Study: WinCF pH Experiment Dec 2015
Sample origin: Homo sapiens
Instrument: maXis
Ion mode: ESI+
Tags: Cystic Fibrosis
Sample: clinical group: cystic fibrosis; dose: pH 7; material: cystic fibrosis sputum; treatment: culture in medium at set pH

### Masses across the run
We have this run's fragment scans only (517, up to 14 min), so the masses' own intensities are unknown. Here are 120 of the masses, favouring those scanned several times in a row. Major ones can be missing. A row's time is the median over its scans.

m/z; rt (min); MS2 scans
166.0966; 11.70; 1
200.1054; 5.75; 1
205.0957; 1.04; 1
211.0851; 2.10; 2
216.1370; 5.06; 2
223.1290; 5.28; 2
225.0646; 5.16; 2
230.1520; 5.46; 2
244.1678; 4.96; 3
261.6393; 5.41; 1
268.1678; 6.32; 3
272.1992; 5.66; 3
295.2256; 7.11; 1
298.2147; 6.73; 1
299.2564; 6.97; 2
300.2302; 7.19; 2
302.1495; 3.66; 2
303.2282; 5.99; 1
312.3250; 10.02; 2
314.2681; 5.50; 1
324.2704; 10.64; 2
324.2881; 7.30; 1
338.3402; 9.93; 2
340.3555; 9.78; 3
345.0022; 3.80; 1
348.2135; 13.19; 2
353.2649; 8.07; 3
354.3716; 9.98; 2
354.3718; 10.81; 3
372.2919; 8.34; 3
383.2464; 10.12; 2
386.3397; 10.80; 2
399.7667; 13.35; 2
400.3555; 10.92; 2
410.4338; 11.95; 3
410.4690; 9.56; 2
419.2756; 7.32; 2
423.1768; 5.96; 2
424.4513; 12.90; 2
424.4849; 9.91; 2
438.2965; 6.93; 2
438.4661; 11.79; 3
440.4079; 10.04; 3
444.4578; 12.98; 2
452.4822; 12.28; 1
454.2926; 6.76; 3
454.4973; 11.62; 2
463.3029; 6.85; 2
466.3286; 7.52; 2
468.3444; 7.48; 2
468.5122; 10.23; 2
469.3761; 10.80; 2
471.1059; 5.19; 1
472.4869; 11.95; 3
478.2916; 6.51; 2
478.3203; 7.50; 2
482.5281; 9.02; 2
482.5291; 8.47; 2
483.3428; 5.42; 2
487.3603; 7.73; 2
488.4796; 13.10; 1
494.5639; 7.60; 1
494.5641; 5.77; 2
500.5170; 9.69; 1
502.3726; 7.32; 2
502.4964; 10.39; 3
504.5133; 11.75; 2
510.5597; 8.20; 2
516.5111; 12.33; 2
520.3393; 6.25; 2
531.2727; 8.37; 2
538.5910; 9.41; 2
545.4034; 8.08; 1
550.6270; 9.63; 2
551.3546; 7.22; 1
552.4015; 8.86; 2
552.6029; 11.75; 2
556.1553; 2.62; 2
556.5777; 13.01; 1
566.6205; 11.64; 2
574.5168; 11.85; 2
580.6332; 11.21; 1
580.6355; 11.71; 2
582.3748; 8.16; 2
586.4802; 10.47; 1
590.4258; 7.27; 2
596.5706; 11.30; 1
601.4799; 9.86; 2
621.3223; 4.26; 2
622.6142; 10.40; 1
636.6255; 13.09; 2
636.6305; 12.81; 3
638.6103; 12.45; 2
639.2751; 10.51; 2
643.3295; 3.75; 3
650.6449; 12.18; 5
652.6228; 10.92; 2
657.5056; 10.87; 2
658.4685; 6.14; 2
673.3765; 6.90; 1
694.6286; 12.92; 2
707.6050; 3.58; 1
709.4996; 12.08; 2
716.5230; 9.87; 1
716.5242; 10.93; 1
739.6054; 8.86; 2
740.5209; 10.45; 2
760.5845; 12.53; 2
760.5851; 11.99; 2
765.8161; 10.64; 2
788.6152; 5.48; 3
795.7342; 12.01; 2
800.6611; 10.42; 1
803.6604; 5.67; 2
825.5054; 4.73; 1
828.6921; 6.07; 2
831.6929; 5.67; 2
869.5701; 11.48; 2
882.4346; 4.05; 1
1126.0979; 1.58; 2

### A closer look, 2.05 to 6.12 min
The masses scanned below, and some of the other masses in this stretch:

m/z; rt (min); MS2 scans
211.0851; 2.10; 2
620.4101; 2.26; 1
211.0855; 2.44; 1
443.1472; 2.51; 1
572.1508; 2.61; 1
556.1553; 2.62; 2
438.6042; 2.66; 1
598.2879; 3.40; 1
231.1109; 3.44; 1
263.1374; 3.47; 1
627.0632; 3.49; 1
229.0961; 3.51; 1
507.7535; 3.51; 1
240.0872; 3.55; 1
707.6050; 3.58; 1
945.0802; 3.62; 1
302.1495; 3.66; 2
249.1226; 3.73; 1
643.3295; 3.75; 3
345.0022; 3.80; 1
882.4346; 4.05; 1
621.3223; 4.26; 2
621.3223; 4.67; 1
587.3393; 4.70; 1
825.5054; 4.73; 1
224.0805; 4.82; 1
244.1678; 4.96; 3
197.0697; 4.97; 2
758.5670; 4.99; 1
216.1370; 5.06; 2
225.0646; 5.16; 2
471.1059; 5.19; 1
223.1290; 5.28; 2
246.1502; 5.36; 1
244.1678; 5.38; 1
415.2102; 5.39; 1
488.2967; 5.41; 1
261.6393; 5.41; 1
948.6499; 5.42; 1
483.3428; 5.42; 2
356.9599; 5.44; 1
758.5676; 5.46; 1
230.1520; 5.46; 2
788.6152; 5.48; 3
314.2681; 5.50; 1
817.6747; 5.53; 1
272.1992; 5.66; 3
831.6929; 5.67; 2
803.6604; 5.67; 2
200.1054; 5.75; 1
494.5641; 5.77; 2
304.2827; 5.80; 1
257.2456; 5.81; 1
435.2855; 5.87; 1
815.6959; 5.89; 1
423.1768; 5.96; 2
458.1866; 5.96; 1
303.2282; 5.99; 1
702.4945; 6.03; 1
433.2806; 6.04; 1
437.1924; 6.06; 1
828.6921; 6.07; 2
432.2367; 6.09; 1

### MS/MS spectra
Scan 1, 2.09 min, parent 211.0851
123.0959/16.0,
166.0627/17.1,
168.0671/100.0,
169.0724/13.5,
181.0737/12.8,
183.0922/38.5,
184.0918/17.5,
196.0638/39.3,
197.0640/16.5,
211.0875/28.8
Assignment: Composition C13H11N2O+; not identified further. A better scan would help confirm this.

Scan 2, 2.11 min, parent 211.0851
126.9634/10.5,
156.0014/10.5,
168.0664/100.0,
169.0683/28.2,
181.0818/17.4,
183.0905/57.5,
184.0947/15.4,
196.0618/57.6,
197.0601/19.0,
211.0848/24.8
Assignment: Likely formula C13H10N2O ([M+H]+, ion C13H11N2O+). A better scan would help confirm this. (p = 0.88).
Fragment ions:
  168.0664: C11H8N2+•
  183.0905: C12H11N2+ loss of CO
  196.0618: C12H8N2O+•
  211.0848: C13H11N2O+ (precursor)
Chance of each structure:
  Pyocyanin, C[n+]1c2ccccc2nc2c([O-])cccc21 as [M+H]+: 0.23
  C[n+]1c2ccccc2nc2cc(O)ccc21 as [M]+: 0.09
  not listed: 0.68

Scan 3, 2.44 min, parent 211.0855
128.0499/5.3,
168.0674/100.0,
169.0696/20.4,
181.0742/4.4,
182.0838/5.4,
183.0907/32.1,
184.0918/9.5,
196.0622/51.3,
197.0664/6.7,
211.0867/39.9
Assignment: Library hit: Pyocyanin; C13H10N2O; [M+H]+; Cn1c2cccc(=O)c-2nc2ccccc21.
Fragment ions:
  168.0674: C11H8N2+•
  181.0742: C12H9N2+ loss of CH2O
  183.0907: C12H11N2+ loss of CO
  196.0622: C12H8N2O+•
  211.0867: C13H11N2O+ (precursor)

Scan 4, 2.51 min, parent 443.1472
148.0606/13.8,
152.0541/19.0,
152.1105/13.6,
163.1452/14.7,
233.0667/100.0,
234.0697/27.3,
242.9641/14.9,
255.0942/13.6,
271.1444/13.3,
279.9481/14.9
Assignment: Appears at about the same time as scan 3, and the two masses fit one molecule, C13H10N2O, as [M+H]+ there and [2M+Na]+ here. That would make the ion C26H20N4NaO2+.

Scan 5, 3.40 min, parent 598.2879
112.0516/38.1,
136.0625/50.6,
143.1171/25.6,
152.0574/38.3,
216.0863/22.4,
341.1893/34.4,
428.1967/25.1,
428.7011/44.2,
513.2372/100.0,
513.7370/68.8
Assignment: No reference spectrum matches. No formula scored well.

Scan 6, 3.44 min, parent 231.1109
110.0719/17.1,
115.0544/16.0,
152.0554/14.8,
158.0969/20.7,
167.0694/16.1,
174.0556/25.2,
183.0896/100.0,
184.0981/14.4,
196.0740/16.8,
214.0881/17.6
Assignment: Likely formula C13H14N2O2 ([M+H]+, ion C13H15N2O2+). (p = 0.83).
Fragment ions:
  115.0544: C9H7+
  158.0969: C11H12N+ loss of C2H3NO2
  183.0896: C12H11N2+ loss of CH4O2
  184.0981: C12H12N2+•
  196.0740: C13H10NO+ loss of H2O + NH3

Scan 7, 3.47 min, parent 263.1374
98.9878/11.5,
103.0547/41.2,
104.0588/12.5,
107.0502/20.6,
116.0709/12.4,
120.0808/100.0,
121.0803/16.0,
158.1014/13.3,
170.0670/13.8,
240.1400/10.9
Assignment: Likely formula C14H18N2O3 ([M+H]+, ion C14H19N2O3+). (p = 0.88). Class: Carboxylic acids and derivatives.
Fragment ions:
  103.0547: C8H7+
  116.0709: C5H10NO2+
  120.0808: C8H10N+
  170.0670: C7H10N2O3+•

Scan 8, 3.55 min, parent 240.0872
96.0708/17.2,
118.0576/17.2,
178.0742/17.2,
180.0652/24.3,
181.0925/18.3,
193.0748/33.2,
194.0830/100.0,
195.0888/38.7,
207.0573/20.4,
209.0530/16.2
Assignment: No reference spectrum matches. No formula scored well. Losses from the precursor: CH2O2 to 194.0830.

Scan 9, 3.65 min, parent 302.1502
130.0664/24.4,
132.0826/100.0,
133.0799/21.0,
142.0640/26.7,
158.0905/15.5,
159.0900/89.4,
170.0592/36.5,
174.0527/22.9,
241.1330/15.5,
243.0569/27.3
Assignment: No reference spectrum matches. No formula scored well. Low-mass fragments fit 142.0640 C10H8N+.

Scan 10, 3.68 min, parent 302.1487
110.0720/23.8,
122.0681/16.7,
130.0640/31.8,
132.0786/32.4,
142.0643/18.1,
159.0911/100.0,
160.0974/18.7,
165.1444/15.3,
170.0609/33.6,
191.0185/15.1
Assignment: Ion formula probably C16H20N3O3+.

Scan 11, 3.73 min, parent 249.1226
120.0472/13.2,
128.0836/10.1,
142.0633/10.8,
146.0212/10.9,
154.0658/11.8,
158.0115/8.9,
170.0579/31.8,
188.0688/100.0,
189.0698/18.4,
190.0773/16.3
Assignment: Ion formula probably C13H17N2O3+. A better scan would help confirm this.

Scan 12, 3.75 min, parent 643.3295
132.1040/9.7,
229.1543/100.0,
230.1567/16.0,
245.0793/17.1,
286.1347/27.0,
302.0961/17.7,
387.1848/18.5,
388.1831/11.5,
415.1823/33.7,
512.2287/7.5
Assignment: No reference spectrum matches. Tentative formulas, best first: C33H47N4O9+ 0.13.

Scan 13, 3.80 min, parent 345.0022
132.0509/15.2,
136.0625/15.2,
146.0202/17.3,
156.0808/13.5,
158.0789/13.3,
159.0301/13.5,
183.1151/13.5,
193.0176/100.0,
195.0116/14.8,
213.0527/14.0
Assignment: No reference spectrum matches. No formula scored well.

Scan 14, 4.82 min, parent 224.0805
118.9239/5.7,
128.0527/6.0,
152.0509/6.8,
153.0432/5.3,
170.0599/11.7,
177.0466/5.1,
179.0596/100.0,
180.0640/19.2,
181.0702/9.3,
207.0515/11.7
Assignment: [M+H]+ of C13H9N3O, probably phenazine-1-carboxamide, NC(=O)c1cccc2nc3ccccc3nc12. A better scan would help confirm this. (p = 0.90).
Fragment ions:
  170.0599: C11H8NO+ loss of C2H2N2
  179.0596: C12H7N2+ loss of CH3NO
Chance of each structure for C13H9N3O [M+H]+:
  phenazine-1-carboxamide, NC(=O)c1cccc2nc3ccccc3nc12: 0.90
  not listed: 0.10

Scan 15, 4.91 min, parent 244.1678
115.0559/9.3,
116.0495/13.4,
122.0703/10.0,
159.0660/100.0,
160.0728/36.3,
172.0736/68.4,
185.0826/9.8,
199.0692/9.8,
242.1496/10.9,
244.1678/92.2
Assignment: Likely formula C16H21NO ([M+H]+, ion C16H22NO+). Much of the strong signal is not assigned to this ion.

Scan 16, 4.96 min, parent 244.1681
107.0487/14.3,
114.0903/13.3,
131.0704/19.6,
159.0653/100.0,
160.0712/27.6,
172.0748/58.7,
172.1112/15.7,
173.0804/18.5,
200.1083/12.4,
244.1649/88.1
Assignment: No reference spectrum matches. No formula scored well. Low-mass fragments fit 172.1112 C12H14N+.

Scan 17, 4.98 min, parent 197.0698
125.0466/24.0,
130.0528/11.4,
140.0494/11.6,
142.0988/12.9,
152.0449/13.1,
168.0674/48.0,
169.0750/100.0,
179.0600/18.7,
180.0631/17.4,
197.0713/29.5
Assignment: Likely formula C12H8N2O ([M+H]+, ion C12H9N2O+). (p = 0.84).
Fragment ions:
  130.0528: C8H6N2+•
  140.0494: C10H6N+ loss of C2H3NO
  168.0674: C11H8N2+•
  169.0750: C11H9N2+ loss of CO
  179.0600: C12H7N2+ loss of H2O
  197.0713: C12H9N2O+ (precursor)
Chance of each structure for C12H8N2O [M+H]+:
  2-Phenazinol, O=c1ccc2nc3ccccc3[nH]c-2c1: 0.15
  not listed: 0.85

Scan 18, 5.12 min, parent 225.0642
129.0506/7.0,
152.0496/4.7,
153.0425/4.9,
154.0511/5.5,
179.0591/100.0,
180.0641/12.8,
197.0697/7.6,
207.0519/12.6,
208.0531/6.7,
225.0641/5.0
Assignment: [M+H]+ of C13H8N2O2; best candidate, uncertain: phenazine-1-carboxylic acid, O=C(O)c1cccc2nc3ccccc3nc12. (p = 0.58).
Fragment ions:
  152.0496: C11H6N+ loss of C2H3NO2
  179.0591: C12H7N2+ loss of CH2O2
  197.0697: C12H9N2O+ loss of CO
  225.0641: C13H9N2O2+ (precursor)
Chance of each structure for C13H8N2O2 [M+H]+:
  phenazine-1-carboxylic acid, O=C(O)c1cccc2nc3ccccc3nc12: 0.58
  not listed: 0.42

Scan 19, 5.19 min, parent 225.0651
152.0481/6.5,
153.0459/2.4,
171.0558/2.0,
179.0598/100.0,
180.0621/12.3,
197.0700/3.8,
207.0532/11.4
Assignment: [M+H]+, C13H8N2O2, O=C(O)c1cccc2nc3ccccc3nc12, phenazine-1-carboxylic acid [level 2].
Fragment ions:
  152.0481: C11H6N+ loss of C2H3NO2
  171.0558: C10H7N2O+ loss of C3H2O
  179.0598: C12H7N2+ loss of CH2O2
  197.0700: C12H9N2O+ loss of CO
  207.0532: C13H7N2O+ loss of H2O

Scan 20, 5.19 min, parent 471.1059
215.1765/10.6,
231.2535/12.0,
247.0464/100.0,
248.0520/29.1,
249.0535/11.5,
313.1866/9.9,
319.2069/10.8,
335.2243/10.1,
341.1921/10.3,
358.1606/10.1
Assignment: Elutes with scan 19, and the two masses fit one molecule, C13H8N2O2, as [M+H]+ there and [2M+Na]+ here. [2M+Na]+ of C13H8N2O2, probably phenazine-1-carboxylic acid, O=C(O)c1cccc2nc3ccccc3nc12. (p = 0.83) Class: Diazanaphthalenes. Another ion of the same compound would help confirm this.

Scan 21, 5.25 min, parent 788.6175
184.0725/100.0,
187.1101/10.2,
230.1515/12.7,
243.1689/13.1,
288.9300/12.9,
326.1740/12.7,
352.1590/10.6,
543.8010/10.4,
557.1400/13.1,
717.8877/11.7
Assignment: Ion formula probably C44H87NO8P+. A better scan would help confirm this. (p = 0.73).
Fragment ions:
  184.0725: C5H15NO4P+
  187.1101: C13H15O+
  230.1515: C15H20NO+
  326.1740: C20H24NO3+

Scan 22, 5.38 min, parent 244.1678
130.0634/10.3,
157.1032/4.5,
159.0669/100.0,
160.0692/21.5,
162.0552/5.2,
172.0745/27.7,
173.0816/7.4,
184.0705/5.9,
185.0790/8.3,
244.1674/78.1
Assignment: Likely formula C16H21NO ([M+H]+, ion C16H22NO+). A better scan would help confirm this. (p = 0.78).
Fragment ions:
  159.0669: C10H9NO+•
  172.0745: C11H10NO+ loss of C5H12
  244.1674: C16H22NO+ (precursor)

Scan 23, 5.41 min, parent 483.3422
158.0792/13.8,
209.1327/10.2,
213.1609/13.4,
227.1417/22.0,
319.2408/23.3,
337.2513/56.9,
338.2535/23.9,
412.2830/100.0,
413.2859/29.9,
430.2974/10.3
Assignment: Level 3: C26H43NO6 | [M+NH4]+ | glycocholic acid or isomer | CC(CCC(=O)NCC(=O)O)C1CCC2C3C(O)CC4CC(O)CCC4(C)C3CC(O)C12C.
Fragment ions:
  209.1327: C16H17+
  227.1417: C16H19O+
  319.2408: C24H31+
  337.2513: C24H33O+
  412.2830: C26H38NO3+

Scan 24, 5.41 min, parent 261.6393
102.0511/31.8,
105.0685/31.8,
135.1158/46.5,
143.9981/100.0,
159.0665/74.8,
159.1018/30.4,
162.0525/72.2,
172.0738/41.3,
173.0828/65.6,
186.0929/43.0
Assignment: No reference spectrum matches. No formula scored well.

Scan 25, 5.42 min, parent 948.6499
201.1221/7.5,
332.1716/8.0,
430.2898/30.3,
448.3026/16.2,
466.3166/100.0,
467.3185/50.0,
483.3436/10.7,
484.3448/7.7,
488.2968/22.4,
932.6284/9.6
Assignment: Composition C52H90N3O12+; not identified further. Another ion of the same compound would help confirm this. (p = 0.93).
Fragment ions:
  201.1221: C9H17N2O3+
  430.2898: C21H40N3O6+
  484.3448: C23H50NO9+

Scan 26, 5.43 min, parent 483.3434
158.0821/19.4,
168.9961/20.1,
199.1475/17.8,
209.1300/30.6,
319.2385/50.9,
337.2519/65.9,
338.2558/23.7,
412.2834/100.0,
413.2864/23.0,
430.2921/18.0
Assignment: [M+NH4]+ of C26H43NO6; a weak lead is glycocholic acid, CC(CCC(=O)NCC(=O)O)C1CCC2C3C(O)CC4CC(O)CCC4(C)C3CC(O)C12C or something close to it. (p = 0.58).
Fragment ions:
  158.0821: C10H10N2+•
  199.1475: C15H19+
  337.2519: C24H33O+
  412.2834: C26H38NO3+
  430.2921: C26H40NO4+ loss of 2 H2O + NH3

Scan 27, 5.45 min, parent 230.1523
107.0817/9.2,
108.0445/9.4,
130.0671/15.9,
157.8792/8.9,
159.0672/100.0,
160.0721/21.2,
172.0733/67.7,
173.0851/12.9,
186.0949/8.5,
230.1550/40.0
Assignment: Likely formula C15H19NO ([M+H]+, ion C15H20NO+).

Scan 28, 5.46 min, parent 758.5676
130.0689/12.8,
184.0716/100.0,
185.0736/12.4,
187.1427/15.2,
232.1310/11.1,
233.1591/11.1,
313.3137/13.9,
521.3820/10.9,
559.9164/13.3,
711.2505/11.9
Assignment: phosphatidylcholine; PC 34:2; C42H80NO8P; [M+H]+.
Fragment ions:
  184.0716: C5H15NO4P+
  232.1310: C14H18NO2+

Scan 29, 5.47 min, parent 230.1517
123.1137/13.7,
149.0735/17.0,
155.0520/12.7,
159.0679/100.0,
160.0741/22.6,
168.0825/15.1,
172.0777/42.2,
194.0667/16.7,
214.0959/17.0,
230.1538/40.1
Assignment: Likely formula C15H19NO ([M+H]+, ion C15H20NO+). Much of the strong signal is not assigned to this ion.

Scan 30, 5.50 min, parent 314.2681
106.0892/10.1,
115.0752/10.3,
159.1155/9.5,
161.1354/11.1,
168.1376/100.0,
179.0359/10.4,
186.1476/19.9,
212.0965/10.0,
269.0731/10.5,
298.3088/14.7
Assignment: Composition C18H36NO3+; not identified further. (p = 0.90).
Fragment ions:
  115.0752: C6H11O2+
  159.1155: C12H15+
  168.1376: C10H18NO+
  186.1476: C10H20NO2+

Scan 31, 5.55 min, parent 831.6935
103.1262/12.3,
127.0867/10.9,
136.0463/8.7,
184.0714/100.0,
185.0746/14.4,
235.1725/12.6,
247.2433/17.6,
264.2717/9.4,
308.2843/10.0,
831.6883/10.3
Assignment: Tentatively the lipid SM 42:1;O3 (C47H95N2O7P, [M+H]+). A better scan would help confirm this. (p = 0.66).
Fragment ions:
  127.0867: C6H11N2O+
  184.0714: C5H15NO4P+
  831.6883: C47H96N2O7P+ (precursor)

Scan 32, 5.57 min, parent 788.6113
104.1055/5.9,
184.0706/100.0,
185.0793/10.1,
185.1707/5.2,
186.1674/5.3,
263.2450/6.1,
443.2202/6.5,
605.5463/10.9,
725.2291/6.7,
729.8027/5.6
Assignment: Composition C44H87NO8P+; not identified further.

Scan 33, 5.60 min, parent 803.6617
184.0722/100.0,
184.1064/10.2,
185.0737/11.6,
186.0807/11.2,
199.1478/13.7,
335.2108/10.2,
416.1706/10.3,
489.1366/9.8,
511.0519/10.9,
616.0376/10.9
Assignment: Tentatively the lipid SM 40:0;O4 (C45H93N2O8P, [M+H-H2O]+). A better scan would help confirm this. (p = 0.69).
Fragment ions:
  184.0722: C5H15NO4P+
  199.1478: C15H19+

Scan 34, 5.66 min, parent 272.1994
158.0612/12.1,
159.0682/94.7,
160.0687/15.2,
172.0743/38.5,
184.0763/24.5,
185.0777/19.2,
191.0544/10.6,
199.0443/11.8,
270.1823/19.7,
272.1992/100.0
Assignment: Likely formula C18H25NO ([M+H]+, ion C18H26NO+).

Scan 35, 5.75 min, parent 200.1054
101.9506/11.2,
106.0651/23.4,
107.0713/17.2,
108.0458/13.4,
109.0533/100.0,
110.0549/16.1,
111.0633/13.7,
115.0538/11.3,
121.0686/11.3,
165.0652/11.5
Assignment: Likely formula C13H13NO ([M+H]+, ion C13H14NO+).

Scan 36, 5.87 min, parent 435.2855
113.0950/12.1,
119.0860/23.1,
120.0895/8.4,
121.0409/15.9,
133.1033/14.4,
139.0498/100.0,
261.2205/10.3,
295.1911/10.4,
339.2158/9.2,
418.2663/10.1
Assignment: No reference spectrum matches. No formula scored well. Low-mass fragments fit 119.0860 C9H11+.

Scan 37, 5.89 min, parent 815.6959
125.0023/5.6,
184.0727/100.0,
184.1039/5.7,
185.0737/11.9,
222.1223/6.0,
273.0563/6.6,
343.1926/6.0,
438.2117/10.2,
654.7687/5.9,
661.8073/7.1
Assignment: sphingomyelin; SM 42:1;O2; C47H95N2O6P; [M+H]+.
Fragment ions:
  184.0727: C5H15NO4P+

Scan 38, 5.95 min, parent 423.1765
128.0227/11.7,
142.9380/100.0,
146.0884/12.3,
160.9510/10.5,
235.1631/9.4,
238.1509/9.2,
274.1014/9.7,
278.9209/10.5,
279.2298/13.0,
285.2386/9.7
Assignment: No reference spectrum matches. No formula scored well.

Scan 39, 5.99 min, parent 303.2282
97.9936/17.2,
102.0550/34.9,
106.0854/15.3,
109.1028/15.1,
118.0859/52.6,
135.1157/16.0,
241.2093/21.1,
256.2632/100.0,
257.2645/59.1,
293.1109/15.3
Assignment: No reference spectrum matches. No formula scored well. Low-mass fragments fit 135.1157 C10H15+, 118.0859 C5H12NO2+, 106.0854 C4H12NO2+, 102.0550 C4H8NO2+.

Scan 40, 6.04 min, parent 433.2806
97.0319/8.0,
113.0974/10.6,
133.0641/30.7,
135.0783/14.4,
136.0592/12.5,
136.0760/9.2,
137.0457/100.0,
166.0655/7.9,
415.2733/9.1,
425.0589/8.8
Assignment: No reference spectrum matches. No formula scored well. Low-mass fragments fit 136.0760 C8H10NO+.

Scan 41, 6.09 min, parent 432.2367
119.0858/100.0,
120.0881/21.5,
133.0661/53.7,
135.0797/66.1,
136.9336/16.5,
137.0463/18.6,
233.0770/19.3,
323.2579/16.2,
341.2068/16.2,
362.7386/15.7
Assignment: Ion formula probably C24H34NO6+.

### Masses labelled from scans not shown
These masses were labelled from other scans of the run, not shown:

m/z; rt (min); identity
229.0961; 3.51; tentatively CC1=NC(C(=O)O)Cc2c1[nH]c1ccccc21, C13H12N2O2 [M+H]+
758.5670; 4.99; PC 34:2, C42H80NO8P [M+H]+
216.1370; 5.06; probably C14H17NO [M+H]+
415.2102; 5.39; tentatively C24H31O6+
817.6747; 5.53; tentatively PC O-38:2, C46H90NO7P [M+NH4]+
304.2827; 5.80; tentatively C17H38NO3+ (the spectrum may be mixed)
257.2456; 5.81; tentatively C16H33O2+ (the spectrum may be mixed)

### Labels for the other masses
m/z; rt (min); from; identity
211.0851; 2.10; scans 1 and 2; probably C13H10N2O [M+H]+
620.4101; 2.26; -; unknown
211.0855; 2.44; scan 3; putatively Pyocyanin, C13H10N2O [M+H]+
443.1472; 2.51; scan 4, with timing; probably [2M+Na]+ of the molecule that gives 211.0855 (putatively Pyocyanin)
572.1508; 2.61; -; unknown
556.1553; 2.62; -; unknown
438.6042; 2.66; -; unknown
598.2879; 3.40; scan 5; unknown
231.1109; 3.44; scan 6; probably C13H14N2O2 [M+H]+
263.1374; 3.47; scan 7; probably C14H18N2O3 [M+H]+
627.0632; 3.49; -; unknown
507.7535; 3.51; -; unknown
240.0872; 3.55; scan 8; unknown
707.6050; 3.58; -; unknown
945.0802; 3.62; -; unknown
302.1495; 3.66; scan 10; tentatively C16H20N3O3+
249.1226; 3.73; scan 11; tentatively C13H17N2O3+
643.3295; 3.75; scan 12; unknown
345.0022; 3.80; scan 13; unknown
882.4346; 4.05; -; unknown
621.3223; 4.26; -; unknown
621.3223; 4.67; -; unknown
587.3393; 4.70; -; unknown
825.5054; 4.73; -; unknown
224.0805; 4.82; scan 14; likely phenazine-1-carboxamide, C13H9N3O [M+H]+
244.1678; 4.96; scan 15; probably C16H21NO [M+H]+ (the spectrum may be mixed)
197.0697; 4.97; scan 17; probably C12H8N2O [M+H]+
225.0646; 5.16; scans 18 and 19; putatively phenazine-1-carboxylic acid, C13H8N2O2 [M+H]+
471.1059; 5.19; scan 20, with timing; probably [2M+Na]+ of the molecule that gives 225.0646 (putatively phenazine-1-carboxylic acid)
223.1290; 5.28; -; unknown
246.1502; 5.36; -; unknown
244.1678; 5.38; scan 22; probably C16H21NO [M+H]+
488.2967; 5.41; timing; probably [M+Na]+ of the molecule that gives 483.3428 (tentatively glycocholic acid or an isomer)
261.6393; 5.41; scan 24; unknown
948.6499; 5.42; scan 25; probably C52H90N3O12+
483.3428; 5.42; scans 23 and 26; tentatively glycocholic acid or an isomer, C26H43NO6 [M+NH4]+
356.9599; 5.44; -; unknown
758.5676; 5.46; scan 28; PC 34:2, C42H80NO8P [M+H]+
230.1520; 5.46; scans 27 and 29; probably C15H19NO [M+H]+
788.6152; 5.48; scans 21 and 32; tentatively C44H87NO8P+
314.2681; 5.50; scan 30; C18H36NO3+
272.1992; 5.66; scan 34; probably C18H25NO [M+H]+
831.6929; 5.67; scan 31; tentatively SM 42:1;O3, C47H95N2O7P [M+H]+
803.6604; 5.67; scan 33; tentatively SM 40:0;O4, C45H93N2O8P [M+H-H2O]+
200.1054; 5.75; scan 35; probably C13H13NO [M+H]+
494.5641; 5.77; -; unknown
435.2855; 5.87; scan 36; unknown
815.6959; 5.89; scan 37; SM 42:1;O2, C47H95N2O6P [M+H]+
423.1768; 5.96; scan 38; unknown
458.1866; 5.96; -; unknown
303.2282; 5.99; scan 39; unknown
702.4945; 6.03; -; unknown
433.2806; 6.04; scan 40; unknown
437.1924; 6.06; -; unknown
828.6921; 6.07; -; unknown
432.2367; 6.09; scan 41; tentatively C24H34NO6+

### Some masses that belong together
- At 2.44 min, 2 masses probably come from one molecule, putatively Pyocyanin (C13H10N2O): 211.0855 [M+H]+ and 443.1472 [2M+Na]+.
- At 5.16 min, 2 masses probably come from one molecule, putatively phenazine-1-carboxylic acid (C13H8N2O2): 225.0646 [M+H]+ and 471.1059 [2M+Na]+.
- At 5.42 min, 2 masses probably come from one molecule, tentatively glycocholic acid or an isomer (C26H43NO6): 483.3428 [M+NH4]+ and 488.2967 [M+Na]+.